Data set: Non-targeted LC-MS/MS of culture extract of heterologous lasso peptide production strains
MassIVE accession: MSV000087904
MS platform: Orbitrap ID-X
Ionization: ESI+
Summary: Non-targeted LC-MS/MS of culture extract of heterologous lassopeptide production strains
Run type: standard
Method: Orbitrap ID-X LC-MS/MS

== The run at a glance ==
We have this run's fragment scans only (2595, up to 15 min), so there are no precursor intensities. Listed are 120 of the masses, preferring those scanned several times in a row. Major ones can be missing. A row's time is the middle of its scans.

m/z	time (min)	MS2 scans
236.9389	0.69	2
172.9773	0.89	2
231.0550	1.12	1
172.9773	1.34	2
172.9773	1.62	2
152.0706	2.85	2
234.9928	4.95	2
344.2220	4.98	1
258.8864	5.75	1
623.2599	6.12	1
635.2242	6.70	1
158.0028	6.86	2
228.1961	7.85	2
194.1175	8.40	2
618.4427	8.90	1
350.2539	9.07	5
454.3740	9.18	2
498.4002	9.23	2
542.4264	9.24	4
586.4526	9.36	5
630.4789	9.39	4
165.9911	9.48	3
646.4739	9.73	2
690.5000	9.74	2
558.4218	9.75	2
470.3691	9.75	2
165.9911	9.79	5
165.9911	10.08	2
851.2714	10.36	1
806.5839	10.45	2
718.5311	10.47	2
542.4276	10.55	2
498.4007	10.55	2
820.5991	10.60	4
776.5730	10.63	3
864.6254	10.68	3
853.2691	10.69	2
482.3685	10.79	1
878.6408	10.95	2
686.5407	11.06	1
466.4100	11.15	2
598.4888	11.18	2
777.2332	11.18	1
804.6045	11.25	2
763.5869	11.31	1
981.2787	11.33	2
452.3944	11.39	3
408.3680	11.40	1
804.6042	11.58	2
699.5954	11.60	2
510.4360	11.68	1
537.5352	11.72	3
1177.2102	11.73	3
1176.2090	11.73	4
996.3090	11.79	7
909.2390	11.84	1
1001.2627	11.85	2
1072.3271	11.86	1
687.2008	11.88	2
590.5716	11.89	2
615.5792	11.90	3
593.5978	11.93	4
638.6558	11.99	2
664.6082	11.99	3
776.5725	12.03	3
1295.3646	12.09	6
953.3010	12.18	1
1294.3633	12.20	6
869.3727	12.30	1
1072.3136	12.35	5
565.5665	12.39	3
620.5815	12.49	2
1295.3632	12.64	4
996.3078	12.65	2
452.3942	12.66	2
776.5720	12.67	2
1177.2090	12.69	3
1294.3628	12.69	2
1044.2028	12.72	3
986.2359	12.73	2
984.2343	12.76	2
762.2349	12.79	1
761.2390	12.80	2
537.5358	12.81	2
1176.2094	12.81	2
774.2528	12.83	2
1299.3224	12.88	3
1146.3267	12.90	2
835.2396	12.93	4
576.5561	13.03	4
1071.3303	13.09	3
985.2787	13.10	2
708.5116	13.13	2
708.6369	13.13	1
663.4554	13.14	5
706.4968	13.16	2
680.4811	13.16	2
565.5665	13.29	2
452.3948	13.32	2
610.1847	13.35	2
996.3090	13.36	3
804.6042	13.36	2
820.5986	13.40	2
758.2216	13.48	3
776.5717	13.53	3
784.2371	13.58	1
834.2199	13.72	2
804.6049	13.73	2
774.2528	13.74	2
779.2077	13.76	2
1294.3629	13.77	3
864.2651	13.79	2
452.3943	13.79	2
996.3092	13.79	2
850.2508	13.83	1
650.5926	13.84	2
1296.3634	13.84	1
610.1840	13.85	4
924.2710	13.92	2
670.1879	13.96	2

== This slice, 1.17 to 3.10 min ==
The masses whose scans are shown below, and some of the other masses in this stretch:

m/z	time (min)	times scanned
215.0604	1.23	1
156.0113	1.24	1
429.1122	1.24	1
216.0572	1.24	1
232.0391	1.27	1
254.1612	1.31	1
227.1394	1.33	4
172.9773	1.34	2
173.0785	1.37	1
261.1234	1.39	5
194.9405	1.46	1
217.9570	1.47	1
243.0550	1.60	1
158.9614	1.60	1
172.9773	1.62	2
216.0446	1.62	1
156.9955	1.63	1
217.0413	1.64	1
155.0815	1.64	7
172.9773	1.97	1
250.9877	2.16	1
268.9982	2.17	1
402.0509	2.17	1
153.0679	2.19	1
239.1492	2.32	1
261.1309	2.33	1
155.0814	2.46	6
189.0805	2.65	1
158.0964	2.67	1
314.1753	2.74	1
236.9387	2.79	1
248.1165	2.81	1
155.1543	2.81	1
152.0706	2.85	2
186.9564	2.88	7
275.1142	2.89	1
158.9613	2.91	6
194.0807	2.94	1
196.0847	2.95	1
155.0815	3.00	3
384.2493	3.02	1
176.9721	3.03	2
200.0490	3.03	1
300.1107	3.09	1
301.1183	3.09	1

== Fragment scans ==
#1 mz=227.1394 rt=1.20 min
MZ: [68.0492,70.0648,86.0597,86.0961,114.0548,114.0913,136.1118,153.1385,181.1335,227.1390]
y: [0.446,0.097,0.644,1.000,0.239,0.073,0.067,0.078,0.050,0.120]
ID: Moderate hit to cyclo(L-Leu-L-4-Hyp), O=C1C(CC(C)C)NC(=O)C2CC(O)CN12; C11H18N2O3 as [M+H]+. The formula is firmer than the structure.
Peaks: 227.1390 = C11H19N2O3+ precursor | 181.1335 = C10H17N2O+ | 153.1385 = C9H17N2+ | 136.1118 = C9H14N+ | 114.0913 = C6H12NO+ | 114.0548 = C5H8NO2+ | 86.0961 = C5H12N+ | 86.0597 = C4H8NO+ | 70.0648 = C4H8N+ | 68.0492 = C4H6N+

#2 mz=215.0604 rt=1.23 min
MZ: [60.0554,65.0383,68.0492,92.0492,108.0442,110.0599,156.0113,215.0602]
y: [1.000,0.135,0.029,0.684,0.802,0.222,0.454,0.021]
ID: [M+H]+ of sulfaguanidine (C7H10N4O2S); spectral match. O=S(=O)(N=C(N)N)c1ccc(N)cc1.
Peaks: 215.0602 = C7H11N4O2S+ precursor | 156.0113 = C6H6NO2S+ | 110.0599 = C6H8NO+ | 108.0442 = C6H6NO+ | 92.0492 = C6H6N+ | 68.0492 = C4H6N+ | 65.0383 = C5H5+

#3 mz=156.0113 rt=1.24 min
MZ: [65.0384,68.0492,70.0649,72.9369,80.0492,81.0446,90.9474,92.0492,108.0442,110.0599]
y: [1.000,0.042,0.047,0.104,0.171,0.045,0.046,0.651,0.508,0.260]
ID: [M+H-H2O]+ of C6H7NO3S: Sulfanilic acid, Nc1ccc(S(=O)(=O)O)cc1, or an isomer much like it.
Peaks: 108.0442 = C6H6NO+ | 92.0492 = C6H6N+ | 80.0492 = C5H6N+ | 68.0492 = C4H6N+ | 65.0384 = C5H5+
Structure candidates for C6H7NO3S [M+H-H2O]+, most likely first: 48% Sulfanilic acid, Nc1ccc(S(=O)(=O)O)cc1 | 52% none of these

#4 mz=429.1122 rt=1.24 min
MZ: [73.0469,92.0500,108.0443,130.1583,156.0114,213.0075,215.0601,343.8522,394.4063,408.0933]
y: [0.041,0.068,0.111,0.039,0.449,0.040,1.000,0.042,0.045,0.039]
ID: Appears at about the same time as scan 2, and the two masses fit one molecule, C7H10N4O2S, as [M+H]+ there and [2M+H]+ here. That would make the ion C14H21N8O4S2+.
Peaks: 215.0601 = C7H11N4O2S+ | 213.0075 = C6H5N4O3S+ | 156.0114 = C6H6NO2S+ | 108.0443 = C6H6NO+ | 92.0500 = C6H6N+

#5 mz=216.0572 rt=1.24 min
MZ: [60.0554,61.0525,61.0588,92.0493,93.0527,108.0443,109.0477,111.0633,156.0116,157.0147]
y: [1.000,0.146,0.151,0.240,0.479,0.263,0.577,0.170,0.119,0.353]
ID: No confident match or formula.

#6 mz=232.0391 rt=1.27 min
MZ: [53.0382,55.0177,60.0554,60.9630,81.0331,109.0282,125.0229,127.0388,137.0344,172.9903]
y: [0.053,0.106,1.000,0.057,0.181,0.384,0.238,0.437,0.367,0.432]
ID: C7H10N3O4S+; most likely C7H9N3O4S as [M+H]+. No structure assigned.
Peaks: 172.9903 = C6H5O4S+ | 137.0344 = C6H5N2O2+ | 127.0388 = C6H7O3+ | 125.0229 = C6H5O3+ | 109.0282 = C6H5O2+ | 81.0331 = C5H5O+ | 55.0177 = C3H3O+ | 53.0382 = C4H5+
Structure candidates for C7H9N3O4S [M+H]+, most likely first: 10% N=C(N)NS(=O)(=O)c1ccc(O)c(O)c1 (in silico) | 90% none of these

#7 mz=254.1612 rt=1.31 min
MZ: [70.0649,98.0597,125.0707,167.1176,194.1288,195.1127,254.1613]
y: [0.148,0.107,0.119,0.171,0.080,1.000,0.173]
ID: Tentatively Verpacamide A, NC(N)=NCCCC1NC(=O)C2CCCN2C1=O or a related isomer (C11H19N5O2, [M+H]+). Class: Carboxylic acids and derivatives.
Peaks: 254.1613 = C11H20N5O2+ precursor | 195.1127 = C10H15N2O2+ | 194.1288 = C10H16N3O+ | 167.1176 = C9H15N2O+ | 125.0707 = C6H9N2O+ | 98.0597 = C5H8NO+ | 70.0649 = C4H8N+

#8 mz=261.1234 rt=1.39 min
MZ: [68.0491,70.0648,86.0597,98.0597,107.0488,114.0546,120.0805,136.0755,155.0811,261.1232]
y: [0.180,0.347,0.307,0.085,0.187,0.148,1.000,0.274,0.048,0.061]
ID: Composition C14H17N2O3+; not identified further. Class: Carboxylic acids and derivatives.
Peaks: 261.1232 = C14H17N2O3+ precursor | 155.0811 = C7H11N2O2+ | 136.0755 = C8H10NO+ | 120.0805 = C8H10N+ | 114.0546 = C5H8NO2+ | 107.0488 = C7H7O+ | 98.0597 = C5H8NO+ | 86.0597 = C4H8NO+ | 70.0648 = C4H8N+ | 68.0491 = C4H6N+

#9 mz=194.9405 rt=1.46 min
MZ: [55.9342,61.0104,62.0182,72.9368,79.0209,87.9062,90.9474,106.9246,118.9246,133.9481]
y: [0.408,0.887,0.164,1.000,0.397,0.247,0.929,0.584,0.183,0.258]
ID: Reads as inorganic or metal-containing ion.

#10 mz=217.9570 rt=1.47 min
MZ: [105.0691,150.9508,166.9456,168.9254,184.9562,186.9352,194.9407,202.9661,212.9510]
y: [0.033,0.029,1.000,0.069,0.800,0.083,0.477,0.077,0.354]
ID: Reads as inorganic or metal-containing ion.

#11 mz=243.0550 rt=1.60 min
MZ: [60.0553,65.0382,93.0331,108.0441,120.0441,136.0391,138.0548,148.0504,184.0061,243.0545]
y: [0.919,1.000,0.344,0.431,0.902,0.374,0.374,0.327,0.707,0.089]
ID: Level 3: related to the [M+H]+ ion of sulfaguanidine, NC(N)=NS(=O)(=O)c1ccc(N)cc1, with +CO (+27.9949 Da). (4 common, 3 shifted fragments) Ion C8H11N4O3S+, neutral C8H10N4O3S. The link is tentative.
Peaks: 243.0545 = C8H11N4O3S+ precursor | 184.0061 = C7H6NO3S+ | 148.0504 = C7H6N3O+ | 138.0548 = C7H8NO2+ | 136.0391 = C7H6NO2+ | 120.0441 = C7H6NO+ | 108.0441 = C6H6NO+ | 93.0331 = C6H5O+ | 65.0382 = C5H5+

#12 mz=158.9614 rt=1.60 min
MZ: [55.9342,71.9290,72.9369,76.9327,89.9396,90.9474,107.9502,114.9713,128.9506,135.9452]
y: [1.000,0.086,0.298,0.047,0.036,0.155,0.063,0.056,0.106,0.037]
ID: Reads as salt cluster ion.

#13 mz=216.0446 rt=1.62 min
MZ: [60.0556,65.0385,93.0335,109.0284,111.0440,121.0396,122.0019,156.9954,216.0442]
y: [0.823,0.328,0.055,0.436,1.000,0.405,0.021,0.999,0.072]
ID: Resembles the [M+H]+ spectrum of sulfaguanidine (NC(N)=NS(=O)(=O)c1ccc(N)cc1, m/z 215.0597); the precursor differs by +O -HN. (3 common, 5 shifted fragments) Formula C7H9N3O3S, [M+H]+. The scaffold is a hypothesis.
Peaks: 216.0442 = C7H10N3O3S+ precursor | 156.9954 = C6H5O3S+ | 121.0396 = C6H5N2O+ | 111.0440 = C6H7O2+ | 109.0284 = C6H5O2+ | 93.0335 = C6H5O+ | 65.0385 = C5H5+

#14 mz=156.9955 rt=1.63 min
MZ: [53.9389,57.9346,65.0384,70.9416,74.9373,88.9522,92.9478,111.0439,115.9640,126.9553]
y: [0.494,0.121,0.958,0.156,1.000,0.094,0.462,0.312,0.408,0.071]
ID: Ion formula probably C6H5O3S+. Possibly formed in the source. Some main peaks are unassigned, so the spectrum may be mixed.

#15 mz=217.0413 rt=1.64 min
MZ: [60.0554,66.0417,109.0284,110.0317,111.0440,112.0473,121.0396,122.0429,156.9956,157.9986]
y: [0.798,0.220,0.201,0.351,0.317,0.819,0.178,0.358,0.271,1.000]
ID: No annotation.

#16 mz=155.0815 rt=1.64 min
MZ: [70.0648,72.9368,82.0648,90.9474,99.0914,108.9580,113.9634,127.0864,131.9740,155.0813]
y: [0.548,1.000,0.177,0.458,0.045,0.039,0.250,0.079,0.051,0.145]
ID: Composition C7H11N2O2+; not identified further. Some main peaks are unassigned, so the spectrum may be mixed.

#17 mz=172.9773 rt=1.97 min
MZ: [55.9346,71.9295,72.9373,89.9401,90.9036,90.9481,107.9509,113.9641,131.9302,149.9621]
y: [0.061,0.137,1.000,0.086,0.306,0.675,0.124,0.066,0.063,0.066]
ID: Reads as inorganic or metal-containing ion.

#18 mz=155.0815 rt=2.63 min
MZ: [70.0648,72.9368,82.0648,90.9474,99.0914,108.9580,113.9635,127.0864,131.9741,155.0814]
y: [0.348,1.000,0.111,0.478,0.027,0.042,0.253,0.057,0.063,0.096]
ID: Ion formula probably C7H11N2O2+. Some main peaks are unassigned, so the spectrum may be mixed.

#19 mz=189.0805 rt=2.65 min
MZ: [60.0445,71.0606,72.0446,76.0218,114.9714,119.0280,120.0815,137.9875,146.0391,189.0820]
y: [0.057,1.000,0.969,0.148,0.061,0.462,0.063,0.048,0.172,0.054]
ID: Ion formula probably C6H13N4OS+.
Peaks: 189.0820 = C6H13N4OS+ precursor | 119.0280 = C3H7N2OS+ | 76.0218 = C2H6NS+ | 72.0446 = C3H6NO+ | 71.0606 = C3H7N2+ | 60.0445 = C2H6NO+

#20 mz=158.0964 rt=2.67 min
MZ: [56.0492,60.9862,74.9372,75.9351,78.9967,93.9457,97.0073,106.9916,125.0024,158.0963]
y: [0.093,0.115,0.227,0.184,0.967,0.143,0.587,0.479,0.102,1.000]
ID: Ion formula probably C11H12N+. The call may need more than this one scan. Some main peaks are unassigned, so the spectrum may be mixed.

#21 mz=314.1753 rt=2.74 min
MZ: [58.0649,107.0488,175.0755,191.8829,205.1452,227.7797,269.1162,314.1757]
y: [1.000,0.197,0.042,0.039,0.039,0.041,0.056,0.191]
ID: Composition C19H24NO3+; not identified further.
Peaks: 314.1757 = C19H24NO3+ precursor | 269.1162 = C17H17O3+ | 175.0755 = C11H11O2+ | 107.0488 = C7H7O+ | 58.0649 = C3H8N+

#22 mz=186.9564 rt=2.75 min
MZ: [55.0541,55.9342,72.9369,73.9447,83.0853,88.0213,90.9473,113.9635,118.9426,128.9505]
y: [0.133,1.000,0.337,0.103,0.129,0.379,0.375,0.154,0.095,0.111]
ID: Reads as inorganic or metal-containing ion.

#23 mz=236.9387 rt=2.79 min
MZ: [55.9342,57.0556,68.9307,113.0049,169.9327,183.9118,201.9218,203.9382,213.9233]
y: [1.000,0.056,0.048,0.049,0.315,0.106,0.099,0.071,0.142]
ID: Reads as inorganic or metal-containing ion.

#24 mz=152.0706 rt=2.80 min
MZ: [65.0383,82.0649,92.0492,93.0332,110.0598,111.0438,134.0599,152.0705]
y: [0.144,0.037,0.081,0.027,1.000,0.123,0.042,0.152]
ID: Acetaminophen, C8H9NO2, [M+H]+, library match (level 2). SMILES CC(=O)Nc1ccc(O)cc1 The isomer 2-Acetamidophenol (CC(=O)Nc1ccccc1O) fits about as well.
Peaks: 152.0705 = C8H10NO2+ precursor | 134.0599 = C8H8NO+ | 111.0438 = C6H7O2+ | 110.0598 = C6H8NO+ | 93.0332 = C6H5O+ | 92.0492 = C6H6N+ | 82.0649 = C5H8N+ | 65.0383 = C5H5+

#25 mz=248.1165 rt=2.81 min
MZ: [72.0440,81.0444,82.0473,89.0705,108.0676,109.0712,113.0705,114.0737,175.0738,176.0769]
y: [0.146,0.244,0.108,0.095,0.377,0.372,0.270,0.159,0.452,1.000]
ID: Low-mass fragments fit 113.0705 C5H9N2O+, 89.0705 C3H9N2O+, 81.0444 C4H5N2+, 72.0440 C3H6NO+.

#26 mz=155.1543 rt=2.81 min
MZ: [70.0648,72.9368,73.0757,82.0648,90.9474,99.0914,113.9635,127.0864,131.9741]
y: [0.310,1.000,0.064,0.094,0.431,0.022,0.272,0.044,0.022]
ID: Ion formula probably C9H19N2+. The call may need more than this one scan. Some main peaks are unassigned, so the spectrum may be mixed.

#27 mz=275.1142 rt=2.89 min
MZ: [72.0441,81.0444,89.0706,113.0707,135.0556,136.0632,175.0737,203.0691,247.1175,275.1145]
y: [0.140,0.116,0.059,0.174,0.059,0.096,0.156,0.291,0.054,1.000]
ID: Ion formula probably C13H15N4O3+.
Peaks: 275.1145 = C13H15N4O3+ precursor | 247.1175 = C12H15N4O2+ | 175.0737 = C9H9N3O+• | 136.0632 = C7H8N2O+• | 135.0556 = C7H7N2O+ | 113.0707 = C5H9N2O+ | 89.0706 = C3H9N2O+ | 81.0444 = C4H5N2+ | 72.0441 = C3H6NO+

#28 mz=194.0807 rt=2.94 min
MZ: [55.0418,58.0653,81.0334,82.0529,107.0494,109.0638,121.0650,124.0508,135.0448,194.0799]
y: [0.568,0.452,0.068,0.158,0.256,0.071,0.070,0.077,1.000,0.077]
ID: Composition C10H12NO3+; not identified further.
Peaks: 194.0799 = C10H12NO3+ precursor | 121.0650 = C8H9O+ | 109.0638 = C7H9O+ | 107.0494 = C7H7O+ | 81.0334 = C5H5O+ | 58.0653 = C3H8N+
Structure candidates for C10H11NO3 [M+H]+, most likely first: 21% Phenylacetylglycine, O=C(O)CNC(=O)Cc1ccccc1 | 79% none of these

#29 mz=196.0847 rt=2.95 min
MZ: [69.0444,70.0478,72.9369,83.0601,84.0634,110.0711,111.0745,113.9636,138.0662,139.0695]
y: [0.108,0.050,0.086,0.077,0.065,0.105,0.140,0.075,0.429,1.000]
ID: Low-mass fragments fit 138.0662 C6H8N3O+, 110.0711 C5H8N3+, 69.0444 C3H5N2+.

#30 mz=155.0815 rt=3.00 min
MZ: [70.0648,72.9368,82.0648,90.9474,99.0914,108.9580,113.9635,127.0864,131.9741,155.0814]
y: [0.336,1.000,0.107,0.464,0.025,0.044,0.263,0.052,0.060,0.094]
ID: Ion formula probably C7H11N2O2+. Some main peaks are unassigned, so the spectrum may be mixed.

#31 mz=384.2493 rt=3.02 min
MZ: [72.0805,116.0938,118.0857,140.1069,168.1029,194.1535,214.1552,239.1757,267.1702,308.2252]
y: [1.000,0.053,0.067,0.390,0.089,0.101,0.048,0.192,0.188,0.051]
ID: Composition C19H34N3O5+; not identified further.
Peaks: 267.1702 = C14H23N2O3+ | 239.1757 = C13H23N2O2+ | 214.1552 = C10H20N3O2+ | 194.1535 = C12H20NO+ | 140.1069 = C8H14NO+ | 118.0857 = C5H12NO2+ | 72.0805 = C4H10N+

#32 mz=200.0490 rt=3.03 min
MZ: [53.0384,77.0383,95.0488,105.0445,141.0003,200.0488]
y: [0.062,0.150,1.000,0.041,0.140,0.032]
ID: C7H10N3O2S+; most likely C7H9N3O2S as [M+H]+. No structure assigned.
Peaks: 200.0488 = C7H10N3O2S+ precursor | 141.0003 = C6H5O2S+ | 105.0445 = C6H5N2+ | 95.0488 = C6H7O+ | 77.0383 = C6H5+ | 53.0384 = C4H5+

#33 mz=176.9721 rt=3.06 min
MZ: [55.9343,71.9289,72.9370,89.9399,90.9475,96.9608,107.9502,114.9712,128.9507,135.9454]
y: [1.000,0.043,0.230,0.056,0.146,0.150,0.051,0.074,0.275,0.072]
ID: Reads as inorganic or metal-containing ion.

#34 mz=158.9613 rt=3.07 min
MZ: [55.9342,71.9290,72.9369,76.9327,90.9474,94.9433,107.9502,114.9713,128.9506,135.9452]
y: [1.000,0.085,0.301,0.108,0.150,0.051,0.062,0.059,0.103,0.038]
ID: Reads as inorganic or metal-containing ion.

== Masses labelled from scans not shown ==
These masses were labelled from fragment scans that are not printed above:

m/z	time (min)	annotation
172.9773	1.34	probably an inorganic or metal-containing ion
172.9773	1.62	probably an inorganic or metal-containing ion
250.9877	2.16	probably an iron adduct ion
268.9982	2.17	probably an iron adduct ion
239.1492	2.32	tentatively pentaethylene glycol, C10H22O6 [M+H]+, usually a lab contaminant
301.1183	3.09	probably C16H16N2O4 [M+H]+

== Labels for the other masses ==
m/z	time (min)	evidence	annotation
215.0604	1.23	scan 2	putatively sulfaguanidine, C7H10N4O2S [M+H]+
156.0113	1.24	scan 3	Sulfanilic acid or an isomer, C6H7NO3S [M+H-H2O]+, usually a lab contaminant
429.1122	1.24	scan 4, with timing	probably [2M+H]+ of the molecule that gives 215.0604 (putatively sulfaguanidine)
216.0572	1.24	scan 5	not assigned
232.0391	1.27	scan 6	probably C7H9N3O4S [M+H]+
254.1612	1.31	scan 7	tentatively Verpacamide A or an isomer, C11H19N5O2 [M+H]+
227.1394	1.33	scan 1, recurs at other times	tentatively cyclo(L-Leu-L-4-Hyp) or an isomer, C11H18N2O3 [M+H]+ (perhaps background, or a peak's tail)
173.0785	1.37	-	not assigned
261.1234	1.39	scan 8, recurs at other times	C14H17N2O3+ (perhaps background, or a peak's tail)
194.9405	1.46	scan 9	probably an inorganic or metal-containing ion
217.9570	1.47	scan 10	probably an inorganic or metal-containing ion
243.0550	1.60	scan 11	probably C8H10N4O3S [M+H]+
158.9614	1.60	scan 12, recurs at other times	probably a salt cluster ion (perhaps background, or a peak's tail)
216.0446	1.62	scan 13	probably C7H9N3O3S [M+H]+
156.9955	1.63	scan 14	tentatively C6H5O3S+ (the spectrum may be mixed)
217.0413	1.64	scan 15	not assigned
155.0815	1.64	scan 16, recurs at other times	probably C7H11N2O2+ (the spectrum may be mixed) (perhaps background, or a peak's tail)
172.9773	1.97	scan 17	probably an inorganic or metal-containing ion
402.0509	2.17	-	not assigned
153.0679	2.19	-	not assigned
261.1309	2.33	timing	probably [M+Na]+ of the molecule that gives 239.1492 (tentatively pentaethylene glycol), usually a lab contaminant
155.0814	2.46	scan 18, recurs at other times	tentatively C7H11N2O2+ (the spectrum may be mixed) (perhaps background, or a peak's tail)
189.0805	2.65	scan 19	tentatively C6H13N4OS+
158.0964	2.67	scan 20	tentatively C11H12N+ (the spectrum may be mixed)
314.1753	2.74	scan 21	C19H24NO3+
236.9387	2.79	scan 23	probably an inorganic or metal-containing ion
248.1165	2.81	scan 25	not assigned
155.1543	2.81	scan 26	tentatively C9H19N2+ (the spectrum may be mixed)
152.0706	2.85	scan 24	putatively Acetaminophen or an isomer, C8H9NO2 [M+H]+
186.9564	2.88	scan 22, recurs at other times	probably an inorganic or metal-containing ion (perhaps background, or a peak's tail)
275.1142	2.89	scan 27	tentatively C13H15N4O3+
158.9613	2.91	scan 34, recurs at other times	probably an inorganic or metal-containing ion (perhaps background, or a peak's tail)
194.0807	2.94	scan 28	C10H12NO3+
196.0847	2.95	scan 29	not assigned
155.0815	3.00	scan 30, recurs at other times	tentatively C7H11N2O2+ (the spectrum may be mixed) (perhaps background, or a peak's tail)
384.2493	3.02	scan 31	C19H34N3O5+
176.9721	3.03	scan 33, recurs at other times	probably an inorganic or metal-containing ion (perhaps background, or a peak's tail)
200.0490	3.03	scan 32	probably C7H9N3O2S [M+H]+
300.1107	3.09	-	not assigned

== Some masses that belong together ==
- At 1.23 min, 2 masses probably come from one molecule, putatively sulfaguanidine (C7H10N4O2S): 215.0604 [M+H]+ and 429.1122 [2M+H]+.
- At 2.32 min, 2 masses probably come from one molecule, tentatively pentaethylene glycol (C10H22O6), usually a lab contaminant: 239.1492 [M+H]+ and 261.1309 [M+Na]+.